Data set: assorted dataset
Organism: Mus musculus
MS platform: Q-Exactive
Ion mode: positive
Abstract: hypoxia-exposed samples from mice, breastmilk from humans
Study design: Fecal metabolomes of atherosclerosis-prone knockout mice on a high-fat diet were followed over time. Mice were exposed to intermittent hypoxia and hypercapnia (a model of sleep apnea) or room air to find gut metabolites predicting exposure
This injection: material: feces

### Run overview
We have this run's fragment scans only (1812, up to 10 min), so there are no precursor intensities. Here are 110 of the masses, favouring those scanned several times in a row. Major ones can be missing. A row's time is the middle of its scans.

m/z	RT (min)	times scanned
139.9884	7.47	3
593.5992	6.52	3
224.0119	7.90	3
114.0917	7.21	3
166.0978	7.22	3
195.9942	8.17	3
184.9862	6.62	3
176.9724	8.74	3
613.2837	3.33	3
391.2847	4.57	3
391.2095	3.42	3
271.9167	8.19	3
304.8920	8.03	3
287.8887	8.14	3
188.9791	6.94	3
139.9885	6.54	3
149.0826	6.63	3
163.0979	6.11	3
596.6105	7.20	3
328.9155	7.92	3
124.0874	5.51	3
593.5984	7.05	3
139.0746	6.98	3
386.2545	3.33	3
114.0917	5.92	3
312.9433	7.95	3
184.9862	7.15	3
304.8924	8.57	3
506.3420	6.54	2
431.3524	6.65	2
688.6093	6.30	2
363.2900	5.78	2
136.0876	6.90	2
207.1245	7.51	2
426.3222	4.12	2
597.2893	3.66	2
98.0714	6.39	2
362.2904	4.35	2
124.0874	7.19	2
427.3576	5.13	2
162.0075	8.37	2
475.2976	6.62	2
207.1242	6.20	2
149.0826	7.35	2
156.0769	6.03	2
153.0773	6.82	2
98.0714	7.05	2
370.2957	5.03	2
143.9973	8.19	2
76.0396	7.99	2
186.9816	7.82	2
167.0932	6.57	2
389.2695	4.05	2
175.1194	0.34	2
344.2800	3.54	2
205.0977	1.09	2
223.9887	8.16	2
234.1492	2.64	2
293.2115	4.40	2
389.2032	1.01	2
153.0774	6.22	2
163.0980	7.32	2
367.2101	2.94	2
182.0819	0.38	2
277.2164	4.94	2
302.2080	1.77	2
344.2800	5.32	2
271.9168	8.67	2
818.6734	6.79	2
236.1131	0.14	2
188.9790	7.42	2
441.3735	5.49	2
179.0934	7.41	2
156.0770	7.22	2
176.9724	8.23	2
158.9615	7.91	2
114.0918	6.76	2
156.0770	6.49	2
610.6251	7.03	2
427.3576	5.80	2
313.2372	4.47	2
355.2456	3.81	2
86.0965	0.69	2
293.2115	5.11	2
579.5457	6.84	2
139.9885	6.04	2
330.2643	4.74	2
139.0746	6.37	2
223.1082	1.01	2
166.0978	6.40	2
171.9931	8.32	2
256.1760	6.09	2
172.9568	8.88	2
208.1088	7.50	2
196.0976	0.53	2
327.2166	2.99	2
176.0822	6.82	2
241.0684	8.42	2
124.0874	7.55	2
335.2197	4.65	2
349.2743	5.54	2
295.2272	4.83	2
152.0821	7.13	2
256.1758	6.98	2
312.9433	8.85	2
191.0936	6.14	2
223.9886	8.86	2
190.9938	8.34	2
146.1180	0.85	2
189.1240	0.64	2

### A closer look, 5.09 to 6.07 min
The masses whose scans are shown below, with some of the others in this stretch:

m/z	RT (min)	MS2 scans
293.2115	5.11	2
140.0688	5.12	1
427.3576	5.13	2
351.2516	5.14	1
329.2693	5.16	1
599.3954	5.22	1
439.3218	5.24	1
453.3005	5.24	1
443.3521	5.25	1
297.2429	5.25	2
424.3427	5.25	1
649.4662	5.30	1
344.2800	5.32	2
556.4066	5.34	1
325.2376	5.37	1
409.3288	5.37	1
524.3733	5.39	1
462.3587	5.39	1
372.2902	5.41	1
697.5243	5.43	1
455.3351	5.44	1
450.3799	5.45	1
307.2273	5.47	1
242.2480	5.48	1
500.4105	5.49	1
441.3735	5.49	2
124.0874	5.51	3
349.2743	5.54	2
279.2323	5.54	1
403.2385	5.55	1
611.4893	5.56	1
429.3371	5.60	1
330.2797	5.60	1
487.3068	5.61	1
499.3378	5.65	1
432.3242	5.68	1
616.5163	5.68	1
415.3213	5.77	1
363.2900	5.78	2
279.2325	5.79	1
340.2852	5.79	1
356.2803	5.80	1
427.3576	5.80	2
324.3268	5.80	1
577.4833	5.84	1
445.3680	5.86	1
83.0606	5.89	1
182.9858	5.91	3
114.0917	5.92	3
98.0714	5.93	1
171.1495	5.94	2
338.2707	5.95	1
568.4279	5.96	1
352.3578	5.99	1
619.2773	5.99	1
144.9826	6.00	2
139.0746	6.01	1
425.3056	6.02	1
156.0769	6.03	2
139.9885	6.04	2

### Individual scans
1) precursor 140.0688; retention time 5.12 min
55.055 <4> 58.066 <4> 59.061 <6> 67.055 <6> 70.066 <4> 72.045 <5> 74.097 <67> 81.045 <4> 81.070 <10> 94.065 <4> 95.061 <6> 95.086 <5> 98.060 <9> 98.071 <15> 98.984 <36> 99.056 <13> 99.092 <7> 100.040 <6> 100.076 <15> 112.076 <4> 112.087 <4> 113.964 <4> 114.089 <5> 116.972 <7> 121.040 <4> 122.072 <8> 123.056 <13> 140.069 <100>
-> Best ion formula, uncertain: C5H11NNaO2+. The call may need more than this one scan.

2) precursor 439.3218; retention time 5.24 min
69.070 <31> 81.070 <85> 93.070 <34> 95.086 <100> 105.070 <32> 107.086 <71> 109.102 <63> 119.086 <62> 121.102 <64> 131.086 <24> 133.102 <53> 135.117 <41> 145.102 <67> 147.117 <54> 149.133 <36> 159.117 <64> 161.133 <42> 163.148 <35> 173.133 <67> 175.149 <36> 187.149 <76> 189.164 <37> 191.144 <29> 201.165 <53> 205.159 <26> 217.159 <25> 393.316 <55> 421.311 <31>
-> The ion is C29H43O3+. Confidence 0.98.
Peak assignments:
m/z 69.070 C5H9+
m/z 81.070 C6H9+
m/z 93.070 C7H9+
m/z 95.086 C7H11+
m/z 105.070 C8H9+
m/z 107.086 C8H11+
m/z 109.102 C8H13+
m/z 119.086 C9H11+
m/z 131.086 C10H11+
m/z 133.102 C10H13+
m/z 135.117 C10H15+
m/z 145.102 C11H13+
m/z 147.117 C11H15+
m/z 149.133 C11H17+
m/z 159.117 C12H15+
m/z 161.133 C12H17+
m/z 163.148 C12H19+
m/z 173.133 C13H17+
m/z 175.149 C13H19+
m/z 187.149 C14H19+
m/z 189.164 C14H21+
m/z 191.144 C13H19O+
m/z 201.165 C15H21+
m/z 205.159 C14H21O+
m/z 217.159 C15H21O+
m/z 393.316 C28H41O+ loss of CH2O2
m/z 421.311 C29H41O2+ loss of H2O

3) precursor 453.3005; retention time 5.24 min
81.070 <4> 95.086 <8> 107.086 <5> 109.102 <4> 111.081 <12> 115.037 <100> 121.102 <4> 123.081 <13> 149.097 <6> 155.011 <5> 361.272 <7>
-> The ion is C29H41O4+. A better scan would help confirm this.

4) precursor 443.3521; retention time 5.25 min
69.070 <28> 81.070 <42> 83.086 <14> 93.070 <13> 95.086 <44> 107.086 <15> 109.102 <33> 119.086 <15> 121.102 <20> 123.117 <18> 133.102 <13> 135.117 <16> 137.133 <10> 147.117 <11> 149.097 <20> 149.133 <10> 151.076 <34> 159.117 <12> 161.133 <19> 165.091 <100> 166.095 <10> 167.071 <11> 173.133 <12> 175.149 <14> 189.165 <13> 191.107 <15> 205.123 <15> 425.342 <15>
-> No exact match. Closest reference: 24(S)-hydroxycholesterol, CC(C)C(O)CCC(C)C1CCC2C3CC=C4CC(O)CCC4(C)C3CCC12C ([M+H-H2O]+ 385.3465), shifted by +58.0055 (+C2H2O2). (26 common, 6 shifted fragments) Ion formula C29H47O3+. Treat the relationship as a lead only.
Peak assignments:
m/z 69.070 C5H9+
m/z 81.070 C6H9+
m/z 83.086 C6H11+
m/z 93.070 C7H9+
m/z 95.086 C7H11+
m/z 107.086 C8H11+
m/z 109.102 C8H13+
m/z 119.086 C9H11+
m/z 123.117 C9H15+
m/z 133.102 C10H13+
m/z 135.117 C10H15+
m/z 137.133 C10H17+
m/z 147.117 C11H15+
m/z 149.133 C11H17+
m/z 151.076 C9H11O2+
m/z 159.117 C12H15+
m/z 161.133 C12H17+
m/z 165.091 C10H13O2+
m/z 173.133 C13H17+
m/z 175.149 C13H19+
m/z 189.165 C14H21+
m/z 191.107 C12H15O2+
m/z 205.123 C13H17O2+
m/z 425.342 C29H45O2+ loss of H2O

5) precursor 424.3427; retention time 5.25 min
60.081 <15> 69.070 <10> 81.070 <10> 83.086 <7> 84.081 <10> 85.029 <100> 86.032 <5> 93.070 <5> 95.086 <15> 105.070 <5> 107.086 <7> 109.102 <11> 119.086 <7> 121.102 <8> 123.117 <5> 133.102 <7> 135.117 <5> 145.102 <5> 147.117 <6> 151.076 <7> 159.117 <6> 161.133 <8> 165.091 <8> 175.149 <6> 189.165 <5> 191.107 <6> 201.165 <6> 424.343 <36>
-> The ion is C25H46NO4+. Confidence 1.00.
Peak assignments:
m/z 60.081 C3H10N+
m/z 69.070 C5H9+
m/z 81.070 C6H9+
m/z 83.086 C6H11+
m/z 84.081 C5H10N+
m/z 85.029 C4H5O2+
m/z 93.070 C7H9+
m/z 95.086 C7H11+
m/z 105.070 C8H9+
m/z 107.086 C8H11+
m/z 109.102 C8H13+
m/z 119.086 C9H11+
m/z 123.117 C9H15+
m/z 133.102 C10H13+
m/z 135.117 C10H15+
m/z 145.102 C11H13+
m/z 147.117 C11H15+
m/z 151.076 C9H11O2+
m/z 159.117 C12H15+
m/z 161.133 C12H17+
m/z 165.091 C10H13O2+
m/z 175.149 C13H19+
m/z 189.165 C14H21+
m/z 191.107 C12H15O2+
m/z 201.165 C15H21+
m/z 424.343 precursor

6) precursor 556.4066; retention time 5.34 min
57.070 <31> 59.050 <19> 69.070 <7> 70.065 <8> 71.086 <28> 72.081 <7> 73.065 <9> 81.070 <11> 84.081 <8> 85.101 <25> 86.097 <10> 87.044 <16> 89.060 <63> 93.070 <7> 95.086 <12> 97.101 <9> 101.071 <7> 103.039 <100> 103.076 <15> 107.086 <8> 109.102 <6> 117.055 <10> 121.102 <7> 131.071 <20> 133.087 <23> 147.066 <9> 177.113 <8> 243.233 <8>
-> [M+NH4]+ of C27H54O10; probably CCCCCCCCCCCOCCOCCOCCOCCOCCOCCOCCOCC(=O)O or a near isomer. Confidence 0.72. Class: Carboxylic acids and derivatives.
Peak assignments:
m/z 57.070 C4H9+
m/z 59.050 C3H7O+
m/z 69.070 C5H9+
m/z 71.086 C5H11+
m/z 73.065 C4H9O+
m/z 81.070 C6H9+
m/z 85.101 C6H13+
m/z 87.044 C4H7O2+
m/z 89.060 C4H9O2+
m/z 93.070 C7H9+
m/z 95.086 C7H11+
m/z 97.101 C7H13+
m/z 103.039 C4H7O3+
m/z 103.076 C5H11O2+
m/z 107.086 C8H11+
m/z 109.102 C8H13+
m/z 117.055 C5H9O3+
m/z 131.071 C6H11O3+
m/z 133.087 C6H13O3+
m/z 147.066 C6H11O4+
m/z 177.113 C8H17O4+
m/z 243.233 C15H31O2+

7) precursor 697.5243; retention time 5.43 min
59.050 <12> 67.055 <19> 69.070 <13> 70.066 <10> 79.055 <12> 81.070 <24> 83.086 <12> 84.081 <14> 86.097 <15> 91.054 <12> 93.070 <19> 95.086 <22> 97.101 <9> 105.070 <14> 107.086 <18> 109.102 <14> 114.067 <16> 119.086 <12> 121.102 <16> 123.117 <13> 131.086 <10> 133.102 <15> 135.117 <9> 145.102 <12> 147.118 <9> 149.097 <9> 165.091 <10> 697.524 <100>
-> Tentative formulas, best first: C36H69N6O7+, score 0.17. Small ions: 149.097 C10H13O+, 147.118 C11H15+, 145.102 C11H13+, 135.117 C10H15+, 133.102 C10H13+, 131.086 C10H11+, 123.117 C9H15+, 119.086 C9H11+, 114.067 C4H8N3O+, 109.102 C8H13+, 107.086 C8H11+, 105.070 C8H9+, 97.101 C7H13+, 95.086 C7H11+, 93.070 C7H9+, 91.054 C7H7+, 86.097 C5H12N+, 84.081 C5H10N+, 83.086 C6H11+, 81.070 C6H9+, 79.055 C6H7+, 70.066 C4H8N+, 69.070 C5H9+, 67.055 C5H7+, 59.050 C3H7O+. Commonly read as 91.054 (benzyl or tropylium), 84.081 (lysine or pipecolate immonium), 70.066 (proline immonium), though other structures fit.

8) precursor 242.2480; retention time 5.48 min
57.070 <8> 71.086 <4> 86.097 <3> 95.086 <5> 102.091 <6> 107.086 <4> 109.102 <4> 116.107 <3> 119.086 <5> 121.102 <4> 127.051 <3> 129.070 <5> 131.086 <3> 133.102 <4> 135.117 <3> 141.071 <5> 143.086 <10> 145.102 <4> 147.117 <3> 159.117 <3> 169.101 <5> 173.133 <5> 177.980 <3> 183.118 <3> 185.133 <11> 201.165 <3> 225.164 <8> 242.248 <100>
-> Small ions: 116.107 C6H14NO+, 102.091 C5H12NO+, 86.097 C5H12N+, 71.086 C5H11+, 57.070 C4H9+. Commonly read as 86.097 (leucine or isoleucine immonium), though other structures fit.

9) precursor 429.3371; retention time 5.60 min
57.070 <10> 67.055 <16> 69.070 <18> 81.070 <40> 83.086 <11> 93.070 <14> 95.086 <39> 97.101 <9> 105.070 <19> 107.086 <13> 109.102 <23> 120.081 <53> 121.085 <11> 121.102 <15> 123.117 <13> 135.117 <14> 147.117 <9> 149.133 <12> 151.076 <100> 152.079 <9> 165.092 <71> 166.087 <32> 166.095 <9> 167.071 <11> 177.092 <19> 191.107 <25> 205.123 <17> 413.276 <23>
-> Small ions: 166.087 C9H12NO2+, 165.092 C10H13O2+, 151.076 C9H11O2+, 149.133 C11H17+, 147.117 C11H15+, 135.117 C10H15+, 123.117 C9H15+, 120.081 C8H10N+, 109.102 C8H13+, 107.086 C8H11+, 105.070 C8H9+, 97.101 C7H13+, 95.086 C7H11+, 93.070 C7H9+, 83.086 C6H11+, 81.070 C6H9+, 69.070 C5H9+, 67.055 C5H7+, 57.070 C4H9+. Commonly read as 120.081 (phenylalanine immonium), though other structures fit.

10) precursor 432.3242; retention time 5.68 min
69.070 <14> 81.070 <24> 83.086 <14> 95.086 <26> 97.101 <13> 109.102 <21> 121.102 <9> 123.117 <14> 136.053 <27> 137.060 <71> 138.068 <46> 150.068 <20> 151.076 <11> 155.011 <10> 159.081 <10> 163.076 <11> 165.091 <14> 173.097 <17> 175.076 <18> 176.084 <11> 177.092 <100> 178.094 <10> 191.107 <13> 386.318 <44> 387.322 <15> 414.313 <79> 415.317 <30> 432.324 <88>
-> Tentative formulas, best first: C23H47NO4P+, score 0.52; C25H42N3O3+, score 0.32. Top candidate: [M+H]+ of C23H46NO4P. If C23H47NO4P+: fragment formulas: 414.313 C23H45NO3P+, 173.097 C12H13O+, 159.081 C11H11O+, 123.117 C9H15+, 109.102 C8H13+, 97.101 C7H13+, 95.086 C7H11+, 83.086 C6H11+, 81.070 C6H9+, 69.070 C5H9+. Losses from the precursor: H2O to 414.313, CH2O2 to 386.318.

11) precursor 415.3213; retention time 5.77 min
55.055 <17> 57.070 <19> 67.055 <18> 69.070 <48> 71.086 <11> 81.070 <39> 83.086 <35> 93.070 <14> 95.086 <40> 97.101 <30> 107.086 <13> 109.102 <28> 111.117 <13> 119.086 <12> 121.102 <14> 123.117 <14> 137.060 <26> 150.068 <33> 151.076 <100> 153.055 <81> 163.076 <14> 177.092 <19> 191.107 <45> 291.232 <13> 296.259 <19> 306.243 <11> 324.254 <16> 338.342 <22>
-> Tentative formulas, best first: C27H43O3+, score 0.89. If C27H43O3+: assigned product ions: 291.232 C19H31O2+, 191.107 C12H15O2+, 177.092 C11H13O2+, 163.076 C10H11O2+, 153.055 C8H9O3+, 151.076 C9H11O2+, 137.060 C8H9O2+, 123.117 C9H15+, 119.086 C9H11+, 111.117 C8H15+, 109.102 C8H13+, 107.086 C8H11+, 97.101 C7H13+, 95.086 C7H11+, 93.070 C7H9+, 83.086 C6H11+, 81.070 C6H9+, 71.086 C5H11+, 69.070 C5H9+, 67.055 C5H7+, 57.070 C4H9+, 55.055 C4H7+.

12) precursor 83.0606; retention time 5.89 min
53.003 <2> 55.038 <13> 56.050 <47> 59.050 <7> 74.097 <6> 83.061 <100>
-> C4H7N2+; most likely C4H6N2 as [M+H]+. No structure assigned. A better scan would help confirm this. Confidence 0.91.
Peak assignments:
m/z 56.050 C3H6N+ loss of HCN
m/z 83.061 precursor
Structure candidates for C4H6N2 [M+H]+, most likely first:
1-Methylimidazole, Cn1ccnc1: 33%
4-methylimidazole, Cc1cnc[nH]1: 6%
something else: 61%

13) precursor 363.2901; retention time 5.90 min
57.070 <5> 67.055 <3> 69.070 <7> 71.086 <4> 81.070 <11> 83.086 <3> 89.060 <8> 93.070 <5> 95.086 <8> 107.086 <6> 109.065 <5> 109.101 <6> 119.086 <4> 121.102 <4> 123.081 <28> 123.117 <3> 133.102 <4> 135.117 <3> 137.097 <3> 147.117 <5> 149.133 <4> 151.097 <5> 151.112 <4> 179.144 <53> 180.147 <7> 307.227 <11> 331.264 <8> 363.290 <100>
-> [M+H]+ of C23H38O3; probably methyl 11-(3,4-dimethyl-5-pentylfuran-2-yl)undec-10-enoate, CCCCCc1oc(C=CCCCCCCCCC(=O)OC)c(C)c1C or a near isomer. Confidence 0.71.
Peak assignments:
m/z 57.070 C4H9+
m/z 67.055 C5H7+
m/z 69.070 C5H9+
m/z 71.086 C5H11+
m/z 81.070 C6H9+
m/z 83.086 C6H11+
m/z 93.070 C7H9+
m/z 95.086 C7H11+
m/z 107.086 C8H11+
m/z 109.065 C7H9O+
m/z 109.101 C8H13+
m/z 119.086 C9H11+
m/z 123.081 C8H11O+
m/z 123.117 C9H15+
m/z 133.102 C10H13+
m/z 135.117 C10H15+
m/z 137.097 C9H13O+
m/z 147.117 C11H15+
m/z 149.133 C11H17+
m/z 151.112 C10H15O+
m/z 179.144 C12H19O+ loss of C11H20O2
m/z 307.227 C19H31O3+ loss of C4H8
m/z 331.264 C22H35O2+ loss of CH4O
m/z 363.290 precursor

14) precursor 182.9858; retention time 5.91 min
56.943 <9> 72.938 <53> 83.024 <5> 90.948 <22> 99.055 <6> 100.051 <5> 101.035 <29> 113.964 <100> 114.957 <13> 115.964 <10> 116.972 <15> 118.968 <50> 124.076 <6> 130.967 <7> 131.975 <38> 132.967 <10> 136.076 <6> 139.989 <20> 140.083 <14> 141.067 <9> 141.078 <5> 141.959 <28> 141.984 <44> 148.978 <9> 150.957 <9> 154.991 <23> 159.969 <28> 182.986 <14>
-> Reads as inorganic or metal-containing ion. Confidence 0.80.

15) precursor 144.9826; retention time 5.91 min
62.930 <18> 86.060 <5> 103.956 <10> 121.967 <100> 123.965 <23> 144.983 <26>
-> Reads as inorganic or metal-containing ion. Confidence 0.80.

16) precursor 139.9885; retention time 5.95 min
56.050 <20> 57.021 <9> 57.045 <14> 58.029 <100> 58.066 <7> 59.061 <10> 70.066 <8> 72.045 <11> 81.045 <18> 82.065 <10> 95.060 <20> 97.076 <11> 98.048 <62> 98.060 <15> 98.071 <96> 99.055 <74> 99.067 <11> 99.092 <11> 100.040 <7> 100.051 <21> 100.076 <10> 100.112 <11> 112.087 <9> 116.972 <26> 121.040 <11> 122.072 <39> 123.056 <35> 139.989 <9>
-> Unassigned.

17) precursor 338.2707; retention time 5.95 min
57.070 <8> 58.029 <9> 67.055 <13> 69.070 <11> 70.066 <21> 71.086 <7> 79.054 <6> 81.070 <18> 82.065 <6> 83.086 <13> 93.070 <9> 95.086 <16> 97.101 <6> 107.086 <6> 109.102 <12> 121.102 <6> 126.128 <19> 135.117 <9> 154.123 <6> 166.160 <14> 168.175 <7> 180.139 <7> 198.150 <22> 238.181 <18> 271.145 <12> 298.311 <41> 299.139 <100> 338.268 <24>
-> Best ion formula, uncertain: C20H36NO3+. A better scan would help confirm this. Confidence 0.66.
Peak assignments:
m/z 57.070 C4H9+
m/z 58.029 C2H4NO+
m/z 67.055 C5H7+
m/z 69.070 C5H9+
m/z 70.066 C4H8N+
m/z 71.086 C5H11+
m/z 79.054 C6H7+
m/z 81.070 C6H9+
m/z 82.065 C5H8N+
m/z 83.086 C6H11+
m/z 93.070 C7H9+
m/z 95.086 C7H11+
m/z 97.101 C7H13+
m/z 107.086 C8H11+
m/z 109.102 C8H13+
m/z 126.128 C8H16N+
m/z 135.117 C10H15+
m/z 154.123 C9H16NO+ loss of C11H20O2
m/z 166.160 C11H20N+ loss of C9H16O3
m/z 168.175 C11H22N+ loss of C9H14O3
m/z 180.139 C11H18NO+ loss of C9H18O2
m/z 198.150 C11H20NO2+ loss of C9H16O
m/z 238.181 C14H24NO2+ loss of C6H12O
m/z 338.268 precursor

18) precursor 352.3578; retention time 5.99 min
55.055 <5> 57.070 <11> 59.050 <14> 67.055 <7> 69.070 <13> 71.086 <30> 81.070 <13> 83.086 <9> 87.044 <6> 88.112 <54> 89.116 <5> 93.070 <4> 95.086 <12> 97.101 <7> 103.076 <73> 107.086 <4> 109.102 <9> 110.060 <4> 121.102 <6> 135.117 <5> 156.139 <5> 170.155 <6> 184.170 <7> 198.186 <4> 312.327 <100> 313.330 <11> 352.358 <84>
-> [M+H]+ of C23H45NO; a weak lead is amylamine-C18:1, CCCCCCCCC=CCCCCCCCC(=O)NCCCCC or something close to it. Confidence 0.51.
Peak assignments:
m/z 55.055 C4H7+
m/z 57.070 C4H9+
m/z 59.050 C3H7O+
m/z 67.055 C5H7+
m/z 69.070 C5H9+
m/z 71.086 C5H11+
m/z 81.070 C6H9+
m/z 83.086 C6H11+
m/z 88.112 C5H14N+
m/z 93.070 C7H9+
m/z 95.086 C7H11+
m/z 97.101 C7H13+
m/z 107.086 C8H11+
m/z 109.102 C8H13+
m/z 135.117 C10H15+
m/z 156.139 C9H18NO+ loss of C14H28
m/z 170.155 C10H20NO+ loss of C13H26
m/z 184.170 C11H22NO+ loss of C12H24
m/z 198.186 C12H24NO+ loss of C11H22
m/z 312.327 C20H42NO+ loss of C3H4
m/z 352.358 precursor

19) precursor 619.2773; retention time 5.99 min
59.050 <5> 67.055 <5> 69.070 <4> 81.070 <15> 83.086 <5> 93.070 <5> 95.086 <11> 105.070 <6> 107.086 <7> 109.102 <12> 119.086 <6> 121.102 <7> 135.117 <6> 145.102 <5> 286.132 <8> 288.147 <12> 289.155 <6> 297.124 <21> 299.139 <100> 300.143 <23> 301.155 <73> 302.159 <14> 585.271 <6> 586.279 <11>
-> Best ion formula, uncertain: C33H39N4O8+. Confidence 0.56.
Peak assignments:
m/z 59.050 C3H7O+
m/z 67.055 C5H7+
m/z 69.070 C5H9+
m/z 81.070 C6H9+
m/z 83.086 C6H11+
m/z 93.070 C7H9+
m/z 95.086 C7H11+
m/z 105.070 C8H9+
m/z 107.086 C8H11+
m/z 109.102 C8H13+
m/z 119.086 C9H11+
m/z 135.117 C10H15+
m/z 145.102 C11H13+
m/z 288.147 C16H20N2O3+•
m/z 289.155 C16H21N2O3+
m/z 297.124 C17H17N2O3+
m/z 299.139 C17H19N2O3+
m/z 301.155 C17H21N2O3+

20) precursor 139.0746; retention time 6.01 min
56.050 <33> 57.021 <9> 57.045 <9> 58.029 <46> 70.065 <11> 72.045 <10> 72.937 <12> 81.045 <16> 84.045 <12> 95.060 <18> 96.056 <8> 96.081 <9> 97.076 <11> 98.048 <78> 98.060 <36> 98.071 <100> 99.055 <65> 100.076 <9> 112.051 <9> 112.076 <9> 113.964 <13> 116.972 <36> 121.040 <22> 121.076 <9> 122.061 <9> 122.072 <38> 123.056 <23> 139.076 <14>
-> Small ions: 123.056 C6H7N2O+, 122.072 C6H8N3+, 112.051 C4H6N3O+, 99.055 C4H7N2O+, 98.071 C4H8N3+, 98.060 C5H8NO+, 97.076 C5H9N2+, 96.056 C4H6N3+, 95.060 C5H7N2+, 84.045 C4H6NO+, 81.045 C4H5N2+, 72.045 C3H6NO+, 70.065 C4H8N+.

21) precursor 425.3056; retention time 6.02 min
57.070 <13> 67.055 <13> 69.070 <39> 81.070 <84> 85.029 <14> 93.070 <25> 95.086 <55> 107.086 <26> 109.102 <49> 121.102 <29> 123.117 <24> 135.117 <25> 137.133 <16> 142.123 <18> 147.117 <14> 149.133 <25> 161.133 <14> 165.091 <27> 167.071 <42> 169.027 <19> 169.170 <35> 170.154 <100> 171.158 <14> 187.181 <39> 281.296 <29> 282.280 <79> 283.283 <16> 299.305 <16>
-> The ion is C28H41O3+. A better scan would help confirm this. Confidence 0.96.
Peak assignments:
m/z 57.070 C4H9+
m/z 67.055 C5H7+
m/z 69.070 C5H9+
m/z 81.070 C6H9+
m/z 85.029 C4H5O2+
m/z 93.070 C7H9+
m/z 95.086 C7H11+
m/z 107.086 C8H11+
m/z 109.102 C8H13+
m/z 123.117 C9H15+
m/z 135.117 C10H15+
m/z 137.133 C10H17+
m/z 147.117 C11H15+
m/z 149.133 C11H17+
m/z 161.133 C12H17+
m/z 165.091 C10H13O2+
m/z 167.071 C9H11O3+

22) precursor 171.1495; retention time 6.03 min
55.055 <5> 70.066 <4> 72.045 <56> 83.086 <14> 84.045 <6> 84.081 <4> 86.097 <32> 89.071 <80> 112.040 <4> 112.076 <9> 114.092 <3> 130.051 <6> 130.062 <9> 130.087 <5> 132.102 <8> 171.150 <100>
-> C9H19N2O+; most likely C9H18N2O as [M+H]+. No structure assigned. Confidence 0.90.
Peak assignments:
m/z 55.055 C4H7+ loss of C5H12N2O
m/z 70.066 C4H8N+ loss of C5H11NO
m/z 72.045 C3H6NO+ loss of C6H13N
m/z 83.086 C6H11+ loss of C3H8N2O
m/z 84.045 C4H6NO+ loss of C5H13N
m/z 84.081 C5H10N+ loss of C4H9NO
m/z 86.097 C5H12N+ loss of C4H7NO
m/z 89.071 C3H9N2O+ loss of C6H10
m/z 112.076 C6H10NO+ loss of C3H9N
m/z 114.092 C6H12NO+ loss of C3H7N
m/z 171.150 precursor
Structure candidates for C9H18N2O [M+H]+, most likely first:
3-Cyclohexyl-1,1-dimethylurea, CN(C)C(=O)NC1CCCCC1: 45%
something else: 55%

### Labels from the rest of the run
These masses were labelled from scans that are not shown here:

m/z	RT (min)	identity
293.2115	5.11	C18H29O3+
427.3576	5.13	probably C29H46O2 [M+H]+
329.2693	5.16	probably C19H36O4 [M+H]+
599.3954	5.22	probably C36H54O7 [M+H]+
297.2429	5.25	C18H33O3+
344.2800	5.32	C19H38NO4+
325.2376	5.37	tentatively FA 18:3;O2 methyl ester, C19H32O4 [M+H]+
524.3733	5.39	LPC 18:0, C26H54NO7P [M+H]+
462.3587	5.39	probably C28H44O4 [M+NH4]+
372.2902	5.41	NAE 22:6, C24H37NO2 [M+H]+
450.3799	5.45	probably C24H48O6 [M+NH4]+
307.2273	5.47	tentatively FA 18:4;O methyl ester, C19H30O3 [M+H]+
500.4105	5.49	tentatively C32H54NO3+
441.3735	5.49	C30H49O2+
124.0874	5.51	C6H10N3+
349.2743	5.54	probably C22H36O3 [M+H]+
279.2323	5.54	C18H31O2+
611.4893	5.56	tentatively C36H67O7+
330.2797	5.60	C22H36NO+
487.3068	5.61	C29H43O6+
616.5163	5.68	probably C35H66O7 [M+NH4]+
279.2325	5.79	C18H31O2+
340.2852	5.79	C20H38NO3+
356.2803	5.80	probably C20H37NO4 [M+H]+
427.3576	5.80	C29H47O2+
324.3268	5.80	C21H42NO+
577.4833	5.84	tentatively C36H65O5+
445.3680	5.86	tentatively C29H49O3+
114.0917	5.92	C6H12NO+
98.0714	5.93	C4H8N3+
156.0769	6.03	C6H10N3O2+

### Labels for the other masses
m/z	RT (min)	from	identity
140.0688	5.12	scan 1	tentatively C5H11NNaO2+
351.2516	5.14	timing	probably [M+Na]+ of the molecule that gives 329.2693 (C19H36O4)
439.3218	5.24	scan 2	C29H43O3+
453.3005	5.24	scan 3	probably C29H41O4+
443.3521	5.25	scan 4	C29H47O3+
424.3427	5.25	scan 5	C25H46NO4+
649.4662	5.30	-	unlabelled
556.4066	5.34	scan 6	likely CCCCCCCCCCCOCCOCCOCCOCCOCCOCCOCCOCC(=O)O or an isomer, C27H54O10 [M+NH4]+, usually a lab contaminant
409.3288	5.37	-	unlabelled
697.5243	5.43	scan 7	unlabelled
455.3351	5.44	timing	probably [M+Na]+ of the molecule that gives 450.3799 (C24H48O6)
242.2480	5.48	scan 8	unlabelled
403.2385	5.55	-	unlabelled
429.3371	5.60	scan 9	unlabelled
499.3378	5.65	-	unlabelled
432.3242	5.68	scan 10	unlabelled
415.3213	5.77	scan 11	unlabelled
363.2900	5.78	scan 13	likely methyl 11-(3,4-dimethyl-5-pentylfuran-2-yl)undec-10-enoate or an isomer, C23H38O3 [M+H]+
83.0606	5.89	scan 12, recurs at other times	probably C4H6N2 [M+H]+ (perhaps background, or a peak's tail)
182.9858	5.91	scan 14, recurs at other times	probably an inorganic or metal-containing ion (perhaps background, or a peak's tail)
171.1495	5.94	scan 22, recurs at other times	probably C9H18N2O [M+H]+ (perhaps background, or a peak's tail)
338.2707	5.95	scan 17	tentatively C20H36NO3+
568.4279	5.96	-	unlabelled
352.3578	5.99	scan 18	tentatively amylamine-C18:1 or an isomer, C23H45NO [M+H]+, usually a lab contaminant
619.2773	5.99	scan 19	tentatively C33H39N4O8+
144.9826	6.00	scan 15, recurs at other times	probably an inorganic or metal-containing ion (perhaps background, or a peak's tail)
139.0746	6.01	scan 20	unlabelled
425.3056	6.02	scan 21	probably C28H41O3+
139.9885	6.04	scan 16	unlabelled

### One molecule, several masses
- At 5.16 min, 2 masses probably come from one molecule, C19H36O4: 329.2693 [M+H]+ and 351.2516 [M+Na]+.
- At 5.45 min, 2 masses probably come from one molecule, C24H48O6: 450.3799 [M+NH4]+ and 455.3351 [M+Na]+.